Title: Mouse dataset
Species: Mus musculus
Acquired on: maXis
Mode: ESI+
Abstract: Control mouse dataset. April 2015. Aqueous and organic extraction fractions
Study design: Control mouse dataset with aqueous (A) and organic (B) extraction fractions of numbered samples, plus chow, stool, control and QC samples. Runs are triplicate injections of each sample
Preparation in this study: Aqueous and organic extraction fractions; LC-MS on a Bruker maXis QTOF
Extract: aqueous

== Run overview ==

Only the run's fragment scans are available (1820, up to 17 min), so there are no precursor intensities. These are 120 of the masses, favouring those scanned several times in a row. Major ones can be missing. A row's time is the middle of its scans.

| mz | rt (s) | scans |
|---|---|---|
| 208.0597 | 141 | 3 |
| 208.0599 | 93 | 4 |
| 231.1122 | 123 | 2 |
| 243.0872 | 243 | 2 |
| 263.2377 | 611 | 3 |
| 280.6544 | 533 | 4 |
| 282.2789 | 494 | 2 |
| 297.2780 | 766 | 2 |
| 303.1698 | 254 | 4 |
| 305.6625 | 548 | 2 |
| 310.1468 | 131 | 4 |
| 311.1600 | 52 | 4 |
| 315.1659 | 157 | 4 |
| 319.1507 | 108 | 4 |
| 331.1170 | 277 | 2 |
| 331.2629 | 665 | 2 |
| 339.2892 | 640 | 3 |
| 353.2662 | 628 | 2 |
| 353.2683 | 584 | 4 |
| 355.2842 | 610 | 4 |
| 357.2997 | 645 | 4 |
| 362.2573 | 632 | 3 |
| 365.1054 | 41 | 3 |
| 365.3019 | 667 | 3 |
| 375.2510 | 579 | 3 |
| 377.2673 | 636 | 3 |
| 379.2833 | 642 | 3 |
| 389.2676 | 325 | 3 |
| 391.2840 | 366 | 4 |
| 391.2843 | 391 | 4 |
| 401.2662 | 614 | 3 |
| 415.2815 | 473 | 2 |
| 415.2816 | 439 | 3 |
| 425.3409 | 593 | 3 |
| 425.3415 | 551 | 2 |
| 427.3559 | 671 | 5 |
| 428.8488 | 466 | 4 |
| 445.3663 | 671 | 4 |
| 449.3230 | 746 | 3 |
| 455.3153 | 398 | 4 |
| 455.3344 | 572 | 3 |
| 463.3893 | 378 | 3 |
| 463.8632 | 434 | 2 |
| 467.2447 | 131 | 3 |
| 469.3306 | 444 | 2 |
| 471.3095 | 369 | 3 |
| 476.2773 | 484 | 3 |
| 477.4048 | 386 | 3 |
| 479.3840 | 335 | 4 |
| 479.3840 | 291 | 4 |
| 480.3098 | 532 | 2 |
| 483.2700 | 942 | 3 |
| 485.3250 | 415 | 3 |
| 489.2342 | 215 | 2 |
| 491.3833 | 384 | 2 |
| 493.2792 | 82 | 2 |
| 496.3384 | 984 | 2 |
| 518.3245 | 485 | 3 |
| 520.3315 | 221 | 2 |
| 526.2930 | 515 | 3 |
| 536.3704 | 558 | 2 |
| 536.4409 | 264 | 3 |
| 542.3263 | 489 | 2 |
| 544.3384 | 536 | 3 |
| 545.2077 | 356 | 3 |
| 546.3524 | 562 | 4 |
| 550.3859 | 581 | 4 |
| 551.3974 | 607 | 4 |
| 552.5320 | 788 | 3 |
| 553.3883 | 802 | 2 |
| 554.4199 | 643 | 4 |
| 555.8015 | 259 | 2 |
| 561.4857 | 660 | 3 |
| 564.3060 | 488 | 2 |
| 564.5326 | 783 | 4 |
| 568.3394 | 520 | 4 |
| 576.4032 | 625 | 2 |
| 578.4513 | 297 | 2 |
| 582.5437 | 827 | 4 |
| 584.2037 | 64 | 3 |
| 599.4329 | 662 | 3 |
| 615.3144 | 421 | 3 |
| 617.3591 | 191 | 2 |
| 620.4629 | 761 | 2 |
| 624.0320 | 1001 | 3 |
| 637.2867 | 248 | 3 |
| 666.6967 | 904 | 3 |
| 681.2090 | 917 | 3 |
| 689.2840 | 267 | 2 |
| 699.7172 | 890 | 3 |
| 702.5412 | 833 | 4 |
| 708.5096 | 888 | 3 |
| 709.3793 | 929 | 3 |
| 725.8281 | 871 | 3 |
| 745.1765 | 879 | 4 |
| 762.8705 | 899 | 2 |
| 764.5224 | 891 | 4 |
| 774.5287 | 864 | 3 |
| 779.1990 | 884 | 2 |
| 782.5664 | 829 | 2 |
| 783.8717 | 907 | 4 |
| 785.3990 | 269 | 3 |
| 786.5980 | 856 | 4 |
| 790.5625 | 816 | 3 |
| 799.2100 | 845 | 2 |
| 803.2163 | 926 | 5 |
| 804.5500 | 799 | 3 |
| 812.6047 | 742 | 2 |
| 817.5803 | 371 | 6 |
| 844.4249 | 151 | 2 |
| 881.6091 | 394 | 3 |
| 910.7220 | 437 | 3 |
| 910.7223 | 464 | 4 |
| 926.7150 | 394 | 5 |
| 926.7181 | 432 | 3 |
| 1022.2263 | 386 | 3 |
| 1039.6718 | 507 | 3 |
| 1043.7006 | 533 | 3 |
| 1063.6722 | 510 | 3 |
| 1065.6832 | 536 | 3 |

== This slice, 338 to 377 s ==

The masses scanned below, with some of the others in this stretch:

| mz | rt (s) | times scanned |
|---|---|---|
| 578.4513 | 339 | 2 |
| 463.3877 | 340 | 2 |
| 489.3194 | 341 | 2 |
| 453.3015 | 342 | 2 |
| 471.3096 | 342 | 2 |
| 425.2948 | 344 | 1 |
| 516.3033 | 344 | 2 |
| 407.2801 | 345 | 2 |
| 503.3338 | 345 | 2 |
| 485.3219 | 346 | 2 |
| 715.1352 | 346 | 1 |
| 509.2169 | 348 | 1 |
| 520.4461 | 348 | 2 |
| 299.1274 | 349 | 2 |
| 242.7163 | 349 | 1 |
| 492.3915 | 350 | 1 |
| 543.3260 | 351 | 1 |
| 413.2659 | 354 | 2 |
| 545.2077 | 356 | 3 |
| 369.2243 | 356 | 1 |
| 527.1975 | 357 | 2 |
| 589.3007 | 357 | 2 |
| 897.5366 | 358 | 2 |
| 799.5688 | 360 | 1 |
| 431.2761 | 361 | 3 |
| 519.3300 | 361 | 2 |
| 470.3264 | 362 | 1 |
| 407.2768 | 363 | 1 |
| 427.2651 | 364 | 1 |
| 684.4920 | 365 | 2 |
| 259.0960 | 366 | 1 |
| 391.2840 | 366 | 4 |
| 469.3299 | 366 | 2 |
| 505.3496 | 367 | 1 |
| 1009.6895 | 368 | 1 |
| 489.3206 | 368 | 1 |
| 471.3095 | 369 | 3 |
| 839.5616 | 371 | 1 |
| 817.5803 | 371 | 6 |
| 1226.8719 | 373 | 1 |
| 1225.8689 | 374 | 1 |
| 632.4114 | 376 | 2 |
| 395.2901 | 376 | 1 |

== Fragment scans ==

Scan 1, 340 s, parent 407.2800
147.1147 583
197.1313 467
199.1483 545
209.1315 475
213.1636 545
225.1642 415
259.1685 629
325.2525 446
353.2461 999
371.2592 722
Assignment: The ion is C24H39O5+.

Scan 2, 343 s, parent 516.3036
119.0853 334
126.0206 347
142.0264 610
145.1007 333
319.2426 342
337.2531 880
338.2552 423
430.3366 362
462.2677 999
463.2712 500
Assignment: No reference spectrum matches. No formula scored well. By mass alone: 145.1007 C11H13+, 119.0853 C9H11+.

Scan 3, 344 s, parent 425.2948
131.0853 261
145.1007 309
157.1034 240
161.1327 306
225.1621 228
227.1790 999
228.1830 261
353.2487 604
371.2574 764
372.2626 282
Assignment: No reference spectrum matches. No formula scored well. By mass alone: 161.1327 C12H17+, 145.1007 C11H13+, 131.0853 C10H11+.

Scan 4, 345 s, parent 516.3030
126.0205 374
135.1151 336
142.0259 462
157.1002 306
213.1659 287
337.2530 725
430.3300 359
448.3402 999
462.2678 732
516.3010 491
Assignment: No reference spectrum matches. No formula scored well. Mass differences fit 3 H2O to 462.2678. By mass alone: 157.1002 C12H13+.

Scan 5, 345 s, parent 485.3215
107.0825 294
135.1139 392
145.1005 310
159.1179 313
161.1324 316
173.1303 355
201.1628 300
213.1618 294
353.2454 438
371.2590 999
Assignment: Ion formula probably C28H46NaO5+. This scan alone may not settle the call. Confidence 0.77.
Fragment ions: 145.1005 C11H13+ | 161.1324 C12H17+ | 201.1628 C15H21+ | 213.1618 C16H21+ | 353.2454 C22H34NaO2+

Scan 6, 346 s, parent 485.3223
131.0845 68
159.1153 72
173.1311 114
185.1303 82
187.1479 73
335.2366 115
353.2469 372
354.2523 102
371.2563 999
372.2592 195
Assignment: Ion formula probably C28H46NaO5+. Confidence 0.78.
Fragment ions: 131.0845 C10H11+ | 159.1153 C12H15+ | 173.1311 C13H17+ | 187.1479 C14H19+

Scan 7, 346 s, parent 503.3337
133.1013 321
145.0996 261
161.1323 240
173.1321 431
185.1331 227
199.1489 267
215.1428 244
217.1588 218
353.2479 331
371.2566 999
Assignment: Ion formula probably C30H47O6+. This scan alone may not settle the call. Confidence 0.79.
Fragment ions: 133.1013 C10H13+ | 145.0996 C11H13+ | 161.1323 C12H17+ | 173.1321 C13H17+ | 215.1428 C15H19O+ | 217.1588 C15H21O+ | 353.2479 C24H33O2+ | 371.2566 C24H35O3+

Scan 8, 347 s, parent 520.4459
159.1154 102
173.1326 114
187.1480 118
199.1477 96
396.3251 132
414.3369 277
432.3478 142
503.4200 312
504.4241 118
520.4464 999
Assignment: Likely formula C31H57N3O3 ([M+H]+, ion C31H58N3O3+). Confidence 0.90. Class: Steroids and steroid derivatives. This scan alone may not settle the call.
Structure candidates for C31H57N3O3 [M+H]+, most likely first: 0.07 CC(CCC(=O)NCCCNCCCCN)C1CCC2C3CC(O)C4CC(O)CCC4(C)C3CCC12C (in silico) | 0.03 CC(CCC(=O)NCCCCNCCCN)C1CCC2C3CCC4CC(O)CCC4(C)C3CC(O)C12C (in silico) | 0.90 something else
Fragment ions: 159.1154 C12H15+ | 173.1326 C13H17+ | 187.1480 C14H19+ | 199.1477 C15H19+ | 432.3478 C27H46NO3+ | 503.4200 C31H55N2O3+ | 520.4464 C31H58N3O3+ (precursor)

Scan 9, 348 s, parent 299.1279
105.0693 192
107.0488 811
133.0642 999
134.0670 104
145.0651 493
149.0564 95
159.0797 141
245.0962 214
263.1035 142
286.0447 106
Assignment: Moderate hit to Enterolactone, O=C1OCC(Cc2cccc(O)c2)C1Cc1cccc(O)c1; C18H18O4 as [M+H]+. The formula is firmer than the structure. Class: Lignans, neolignans and related compounds > Furanoid lignans.
Fragment ions: 105.0693 C8H9+ | 107.0488 C7H7O+ | 133.0642 C9H9O+ | 145.0651 C10H9O+ | 159.0797 C11H11O+ | 245.0962 C18H13O+

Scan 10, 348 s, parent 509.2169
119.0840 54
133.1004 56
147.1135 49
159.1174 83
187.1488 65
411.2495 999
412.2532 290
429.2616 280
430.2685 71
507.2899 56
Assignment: Likely formula C24H38O8S ([M+Na]+, ion C24H38NaO8S+). Confidence 0.82. Class: Steroids and steroid derivatives.
Structure candidates for C24H38O8S [M+Na]+, most likely first: 0.05 CC(CCC(=O)O)C1CCC2C3C(O)CC4CC(OS(=O)(=O)O)CCC4(C)C3CC(=O)C12C (in silico) | 0.05 CC(CCC(=O)O)C1CCC2C3C(=O)CC4CC(OS(=O)(=O)O)CCC4(C)C3CC(O)C12C (in silico) | 0.90 something else
Fragment ions: 133.1004 C10H13+ | 411.2495 C24H36NaO4+ | 429.2616 C24H38NaO5+

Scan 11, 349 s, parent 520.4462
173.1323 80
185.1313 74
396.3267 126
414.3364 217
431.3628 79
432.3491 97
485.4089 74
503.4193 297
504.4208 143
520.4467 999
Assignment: Likely formula C31H57N3O3 ([M+H]+, ion C31H58N3O3+). Confidence 0.91. Class: Steroids and steroid derivatives.
Structure candidates for C31H57N3O3 [M+H]+, most likely first: 0.08 CC(CCC(=O)NCCCNCCCCN)C1CCC2C3CC(O)C4CC(O)CCC4(C)C3CCC12C (in silico) | 0.03 CC(CCC(=O)NCCCCNCCCN)C1CCC2C3CCC4CC(O)CCC4(C)C3CC(O)C12C (in silico) | 0.03 CC(CCC(=O)NCCCNCCCCN)C1CCC2C3C(O)CC4CC(O)CCC4(C)C3CCC12C (in silico) | 0.86 something else
Fragment ions: 173.1323 C13H17+ | 185.1313 C14H17+ | 431.3628 C27H47N2O2+ | 485.4089 C31H53N2O2+ | 503.4193 C31H55N2O3+ | 520.4467 C31H58N3O3+ (precursor)

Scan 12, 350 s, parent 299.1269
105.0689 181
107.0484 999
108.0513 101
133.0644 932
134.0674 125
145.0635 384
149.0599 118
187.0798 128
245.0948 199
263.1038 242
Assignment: Formula C18H18O4, ion [M+H]+. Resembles Enterolactone (O=C1OCC(Cc2cccc(O)c2)C1Cc1cccc(O)c1) but not peak for peak; possibly an isomer. Class: Lignans, neolignans and related compounds > Furanoid lignans.
Fragment ions: 105.0689 C8H9+ | 107.0484 C7H7O+ | 133.0644 C9H9O+ | 145.0635 C10H9O+ | 149.0599 C9H9O2+ | 245.0948 C18H13O+

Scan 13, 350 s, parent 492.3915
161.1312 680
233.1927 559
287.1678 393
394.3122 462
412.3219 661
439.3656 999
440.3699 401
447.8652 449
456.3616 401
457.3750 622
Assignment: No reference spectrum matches. No formula scored well. By mass alone: 161.1312 C12H17+.

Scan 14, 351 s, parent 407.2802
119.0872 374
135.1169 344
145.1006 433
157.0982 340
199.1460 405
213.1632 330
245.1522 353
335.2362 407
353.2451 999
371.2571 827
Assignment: The ion is C24H39O5+. Some main peaks are unassigned, so the spectrum may be mixed.

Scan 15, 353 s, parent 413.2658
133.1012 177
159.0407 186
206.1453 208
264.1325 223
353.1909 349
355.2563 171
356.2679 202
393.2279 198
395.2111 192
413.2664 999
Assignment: Ion formula probably C24H38NaO4+. Some main peaks are unassigned, so the spectrum may be mixed.

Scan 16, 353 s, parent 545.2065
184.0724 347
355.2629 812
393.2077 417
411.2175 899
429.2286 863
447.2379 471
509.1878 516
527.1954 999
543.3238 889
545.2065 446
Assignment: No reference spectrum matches. No formula scored well. Mass differences fit H2O to 527.1954.

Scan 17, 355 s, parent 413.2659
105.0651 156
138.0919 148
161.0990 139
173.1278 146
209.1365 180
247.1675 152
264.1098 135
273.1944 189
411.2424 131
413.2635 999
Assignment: The ion is C24H38NaO4+. This ion alone may not settle the call. Some main peaks are unassigned, so the spectrum may be mixed.

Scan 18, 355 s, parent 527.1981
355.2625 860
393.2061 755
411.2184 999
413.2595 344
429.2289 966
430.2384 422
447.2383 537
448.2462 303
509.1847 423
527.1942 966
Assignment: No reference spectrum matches. No formula scored well. Mass differences fit H2O to 509.1847, SO3 to 447.2383.

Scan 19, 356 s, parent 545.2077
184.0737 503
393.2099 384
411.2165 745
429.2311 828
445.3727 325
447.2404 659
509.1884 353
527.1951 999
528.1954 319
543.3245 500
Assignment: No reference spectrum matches. No formula scored well. Mass differences fit H2O to 527.1951.

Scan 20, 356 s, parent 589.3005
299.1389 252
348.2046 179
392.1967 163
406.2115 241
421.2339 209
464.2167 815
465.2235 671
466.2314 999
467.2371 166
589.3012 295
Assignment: Likely formula C33H40N4O6 ([M+H]+, ion C33H41N4O6+). Confidence 0.86. Class: Tetrapyrroles and derivatives.
Structure candidates for C33H40N4O6 [M+H]+, most likely first: 0.13 CC=C1C(=CC2=NC(=Cc3[nH]c(CC4NC(=O)C(CC)=C4C)c(C)c3CCC(=O)O)C(CCC(=O)O)=C2C)NC(=O)C1C (in silico) | 0.87 something else
Fragment ions: 299.1389 C17H19N2O3+ | 348.2046 C22H26N3O+ | 406.2115 C24H28N3O3+ | 464.2167 C26H30N3O5+ | 465.2235 C28H33O6+ | 466.2314 C26H32N3O5+ | 589.3012 C33H41N4O6+ (precursor)

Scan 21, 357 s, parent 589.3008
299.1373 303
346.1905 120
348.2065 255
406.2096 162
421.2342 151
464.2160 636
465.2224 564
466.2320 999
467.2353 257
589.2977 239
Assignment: Likely formula C33H40N4O6 ([M+H]+, ion C33H41N4O6+). Confidence 0.85.
Structure candidates for C33H40N4O6 [M+H]+, most likely first: 0.13 CC=C1C(=CC2=NC(=Cc3[nH]c(CC4NC(=O)C(CC)=C4C)c(C)c3CCC(=O)O)C(CCC(=O)O)=C2C)NC(=O)C1C (in silico) | 0.87 something else
Fragment ions: 299.1373 C17H19N2O3+ | 346.1905 C22H24N3O+ | 348.2065 C22H26N3O+ | 406.2096 C24H28N3O3+ | 464.2160 C26H30N3O5+ | 465.2224 C28H33O6+ | 466.2320 C26H32N3O5+ | 589.2977 C33H41N4O6+ (precursor)

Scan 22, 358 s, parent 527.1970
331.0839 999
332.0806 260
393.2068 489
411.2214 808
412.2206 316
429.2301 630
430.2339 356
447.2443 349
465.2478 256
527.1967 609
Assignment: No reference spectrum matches. No formula scored well.

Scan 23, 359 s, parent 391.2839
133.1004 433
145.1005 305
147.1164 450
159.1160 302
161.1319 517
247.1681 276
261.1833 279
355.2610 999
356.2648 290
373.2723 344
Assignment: Likely formula C24H38O4 ([M+H]+, ion C24H39O4+). Confidence 0.77. Class: Steroids and steroid derivatives.
Structure candidates, most likely first: 0.16 CC(CCC(=O)O)C1CCC2C3CC(=O)C4CC(O)CCC4(C)C3CCC12C as [M+H]+ | 0.06 3beta,7beta-Dihydroxychol-5-en-24-oic Acid, CC(CCC(=O)O)C1CCC2C3C(O)C=C4CC(O)CCC4(C)C3CCC12C as [M+H]+ | 0.04 Muricholic acid, CC(CCC(=O)O)C1CCC2C3C(O)C(O)C4CC(O)CCC4(C)C3CCC12C as [M+H-H2O]+ | 0.04 12alpha-hydroxy-3-oxo-5beta-cholan-24-oate, CC(CCC(=O)O)C1CCC2C3CCC4CC(=O)CCC4(C)C3CC(O)C12C as [M+H]+ | 0.70 something else
Fragment ions: 133.1004 C10H13+ | 145.1005 C11H13+ | 147.1164 C11H15+ | 159.1160 C12H15+ | 161.1319 C12H17+ | 247.1681 C16H23O2+ | 261.1833 C17H25O2+ | 355.2610 C24H35O2+ | 373.2723 C24H37O3+

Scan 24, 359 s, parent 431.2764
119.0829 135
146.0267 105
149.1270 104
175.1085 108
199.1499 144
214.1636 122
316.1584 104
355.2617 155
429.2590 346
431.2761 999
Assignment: Ion formula probably C24H40NaO5+.

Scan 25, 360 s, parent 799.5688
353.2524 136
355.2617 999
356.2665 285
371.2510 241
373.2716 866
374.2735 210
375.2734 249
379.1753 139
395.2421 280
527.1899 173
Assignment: Ion formula probably C48H79O9+. This ion alone may not settle the call. Confidence 0.76.
Fragment ions: 353.2524 C17H37O7+ | 355.2617 C24H35O2+ | 373.2716 C24H37O3+ | 379.1753 C20H27O7+ | 395.2421 C22H35O6+

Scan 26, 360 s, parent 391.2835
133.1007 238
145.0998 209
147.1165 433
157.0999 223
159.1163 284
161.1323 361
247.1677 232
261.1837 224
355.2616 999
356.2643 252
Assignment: Likely formula C24H38O4 ([M+H]+, ion C24H39O4+). Confidence 0.77. Class: Steroids and steroid derivatives.
Structure candidates, most likely first: 0.16 CC(CCC(=O)O)C1CCC2C3CC(=O)C4CC(O)CCC4(C)C3CCC12C as [M+H]+ | 0.06 3beta,7beta-Dihydroxychol-5-en-24-oic Acid, CC(CCC(=O)O)C1CCC2C3C(O)C=C4CC(O)CCC4(C)C3CCC12C as [M+H]+ | 0.04 Muricholic acid, CC(CCC(=O)O)C1CCC2C3C(O)C(O)C4CC(O)CCC4(C)C3CCC12C as [M+H-H2O]+ | 0.04 12alpha-hydroxy-3-oxo-5beta-cholan-24-oate, CC(CCC(=O)O)C1CCC2C3CCC4CC(=O)CCC4(C)C3CC(O)C12C as [M+H]+ | 0.70 something else
Fragment ions: 133.1007 C10H13+ | 145.0998 C11H13+ | 147.1165 C11H15+ | 157.0999 C12H13+ | 159.1163 C12H15+ | 161.1323 C12H17+ | 247.1677 C16H23O2+ | 261.1837 C17H25O2+ | 355.2616 C24H35O2+

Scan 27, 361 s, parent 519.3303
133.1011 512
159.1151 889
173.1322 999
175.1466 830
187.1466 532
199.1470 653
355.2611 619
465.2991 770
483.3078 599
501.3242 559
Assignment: Likely formula C30H46O7 ([M+H]+, ion C30H47O7+). Confidence 0.87.
Fragment ions: 133.1011 C10H13+ | 173.1322 C13H17+ | 175.1466 C13H19+ | 187.1466 C14H19+ | 199.1470 C15H19+ | 355.2611 C24H35O2+ | 465.2991 C30H41O4+ | 483.3078 C30H43O5+

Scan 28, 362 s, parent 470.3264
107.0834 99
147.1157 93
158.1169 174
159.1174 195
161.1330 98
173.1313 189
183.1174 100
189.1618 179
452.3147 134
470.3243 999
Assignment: The ion is C29H44NO4+.

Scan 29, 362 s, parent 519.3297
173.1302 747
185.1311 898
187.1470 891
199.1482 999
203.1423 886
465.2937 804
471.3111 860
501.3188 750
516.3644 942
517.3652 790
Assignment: Ion formula probably C30H47O7+. Confidence 0.79.
Fragment ions: 185.1311 C14H17+ | 187.1470 C14H19+ | 199.1482 C15H19+ | 203.1423 C14H19O+ | 471.3111 C29H43O5+ | 501.3188 C30H45O6+

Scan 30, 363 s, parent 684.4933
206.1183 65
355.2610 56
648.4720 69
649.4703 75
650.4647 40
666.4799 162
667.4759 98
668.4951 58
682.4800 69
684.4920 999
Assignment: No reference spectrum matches. No formula scored well. Mass differences fit H2O to 666.4799, 2 H2O to 648.4720.

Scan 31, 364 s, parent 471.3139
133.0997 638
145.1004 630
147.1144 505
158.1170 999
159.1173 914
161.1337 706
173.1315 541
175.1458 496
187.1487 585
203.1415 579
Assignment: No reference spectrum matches. No formula scored well. By mass alone: 173.1315 C13H17+, 145.1004 C11H13+.

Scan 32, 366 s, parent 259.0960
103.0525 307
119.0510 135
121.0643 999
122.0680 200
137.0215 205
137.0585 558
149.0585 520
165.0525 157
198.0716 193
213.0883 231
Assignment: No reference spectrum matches. No formula scored well.

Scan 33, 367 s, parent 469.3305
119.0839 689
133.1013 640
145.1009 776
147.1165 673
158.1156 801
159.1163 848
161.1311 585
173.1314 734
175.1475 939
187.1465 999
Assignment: The ion is C30H45O4+. Confidence 0.99.
Fragment ions: 133.1013 C10H13+ | 145.1009 C11H13+ | 147.1165 C11H15+ | 159.1163 C12H15+ | 161.1311 C12H17+ | 173.1314 C13H17+ | 175.1475 C13H19+ | 187.1465 C14H19+

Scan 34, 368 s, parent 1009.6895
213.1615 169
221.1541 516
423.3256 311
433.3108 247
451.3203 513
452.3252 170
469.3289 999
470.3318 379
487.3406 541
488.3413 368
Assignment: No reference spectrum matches. No formula scored well.

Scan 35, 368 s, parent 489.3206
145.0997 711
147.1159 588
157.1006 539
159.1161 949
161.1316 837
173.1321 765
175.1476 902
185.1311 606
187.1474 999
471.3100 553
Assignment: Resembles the [M+H-H2O]+ spectrum of Arjungenin (CC1(C)CCC2(C(=O)O)CCC3(C)C(=CCC4C5(C)CC(O)C(O)C(C)(CO)C5CCC43C)C2C1O, m/z 487.3418); the precursor differs by +O -CH2. (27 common, 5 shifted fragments) Ion formula C29H45O6+. The link is tentative.
Fragment ions: 145.0997 C11H13+ | 147.1159 C11H15+ | 157.1006 C12H13+ | 159.1161 C12H15+ | 161.1316 C12H17+ | 173.1321 C13H17+ | 175.1476 C13H19+ | 185.1311 C14H17+ | 187.1474 C14H19+ | 471.3100 C29H43O5+

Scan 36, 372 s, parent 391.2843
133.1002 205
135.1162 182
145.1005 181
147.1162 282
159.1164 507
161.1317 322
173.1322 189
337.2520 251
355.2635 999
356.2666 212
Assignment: The ion is C24H39O4+. Confidence 1.00. Class: Steroids and steroid derivatives.
Fragment ions: 133.1002 C10H13+ | 135.1162 C10H15+ | 145.1005 C11H13+ | 147.1162 C11H15+ | 159.1164 C12H15+ | 161.1317 C12H17+ | 173.1322 C13H17+ | 337.2520 C24H33O+ | 355.2635 C24H35O2+

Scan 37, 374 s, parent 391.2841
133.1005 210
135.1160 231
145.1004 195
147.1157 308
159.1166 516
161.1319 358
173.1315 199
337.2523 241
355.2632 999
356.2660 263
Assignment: The ion is C24H39O4+. Confidence 1.00. Class: Steroids and steroid derivatives.
Fragment ions: 133.1005 C10H13+ | 135.1160 C10H15+ | 145.1004 C11H13+ | 147.1157 C11H15+ | 159.1166 C12H15+ | 161.1319 C12H17+ | 173.1315 C13H17+ | 337.2523 C24H33O+ | 355.2632 C24H35O2+

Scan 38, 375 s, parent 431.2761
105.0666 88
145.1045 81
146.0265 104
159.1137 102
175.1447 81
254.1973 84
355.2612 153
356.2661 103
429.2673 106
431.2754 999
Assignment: The ion is C24H40NaO5+.

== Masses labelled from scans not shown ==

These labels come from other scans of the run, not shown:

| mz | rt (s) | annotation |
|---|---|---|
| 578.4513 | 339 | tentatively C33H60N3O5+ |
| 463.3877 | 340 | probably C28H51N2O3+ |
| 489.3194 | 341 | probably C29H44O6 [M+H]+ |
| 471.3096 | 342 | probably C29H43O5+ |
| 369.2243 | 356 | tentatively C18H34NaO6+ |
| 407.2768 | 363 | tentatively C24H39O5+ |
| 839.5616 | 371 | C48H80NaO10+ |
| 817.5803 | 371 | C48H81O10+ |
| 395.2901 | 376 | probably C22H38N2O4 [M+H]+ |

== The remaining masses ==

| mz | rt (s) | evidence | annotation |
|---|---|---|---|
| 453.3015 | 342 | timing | probably [M+H-2H2O]+ of the molecule that gives 489.3194 (C29H44O6) |
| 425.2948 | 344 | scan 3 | unlabelled |
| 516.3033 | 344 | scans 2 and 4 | unlabelled |
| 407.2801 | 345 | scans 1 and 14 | probably C24H39O5+ |
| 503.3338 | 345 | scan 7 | tentatively C30H47O6+ |
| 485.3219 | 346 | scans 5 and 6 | tentatively C28H46NaO5+ |
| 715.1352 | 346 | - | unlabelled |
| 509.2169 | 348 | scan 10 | probably C24H38O8S [M+Na]+ |
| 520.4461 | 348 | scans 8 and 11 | probably C31H57N3O3 [M+H]+ |
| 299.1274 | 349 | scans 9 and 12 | tentatively Enterolactone or an isomer, C18H18O4 [M+H]+ |
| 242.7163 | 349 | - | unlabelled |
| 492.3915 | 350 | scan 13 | unlabelled |
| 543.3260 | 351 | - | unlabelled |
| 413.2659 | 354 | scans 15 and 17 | tentatively C24H38NaO4+ (the spectrum may be mixed) |
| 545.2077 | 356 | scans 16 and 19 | unlabelled |
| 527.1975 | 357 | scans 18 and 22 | unlabelled |
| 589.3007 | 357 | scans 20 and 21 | probably C33H40N4O6 [M+H]+ |
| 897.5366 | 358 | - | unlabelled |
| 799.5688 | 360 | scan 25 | tentatively C48H79O9+ |
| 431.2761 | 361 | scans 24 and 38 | tentatively C24H40NaO5+ |
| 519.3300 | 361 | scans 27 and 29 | probably C30H46O7 [M+H]+ |
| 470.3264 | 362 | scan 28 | probably C29H44NO4+ |
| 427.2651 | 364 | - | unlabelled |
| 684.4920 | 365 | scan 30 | unlabelled |
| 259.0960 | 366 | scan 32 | unlabelled |
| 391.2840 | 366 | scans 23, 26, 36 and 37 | probably C24H38O4 [M+H]+ |
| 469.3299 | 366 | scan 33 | C30H45O4+ |
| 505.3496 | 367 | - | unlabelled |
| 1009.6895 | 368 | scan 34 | unlabelled |
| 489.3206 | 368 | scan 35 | C29H45O6+ |
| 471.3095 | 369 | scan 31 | unlabelled |
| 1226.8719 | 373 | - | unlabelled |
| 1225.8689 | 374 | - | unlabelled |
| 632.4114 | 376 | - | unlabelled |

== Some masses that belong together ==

- At 341 s, 2 masses probably come from one molecule, C29H44O6: 489.3194 [M+H]+ and 453.3015 [M+H-2H2O]+.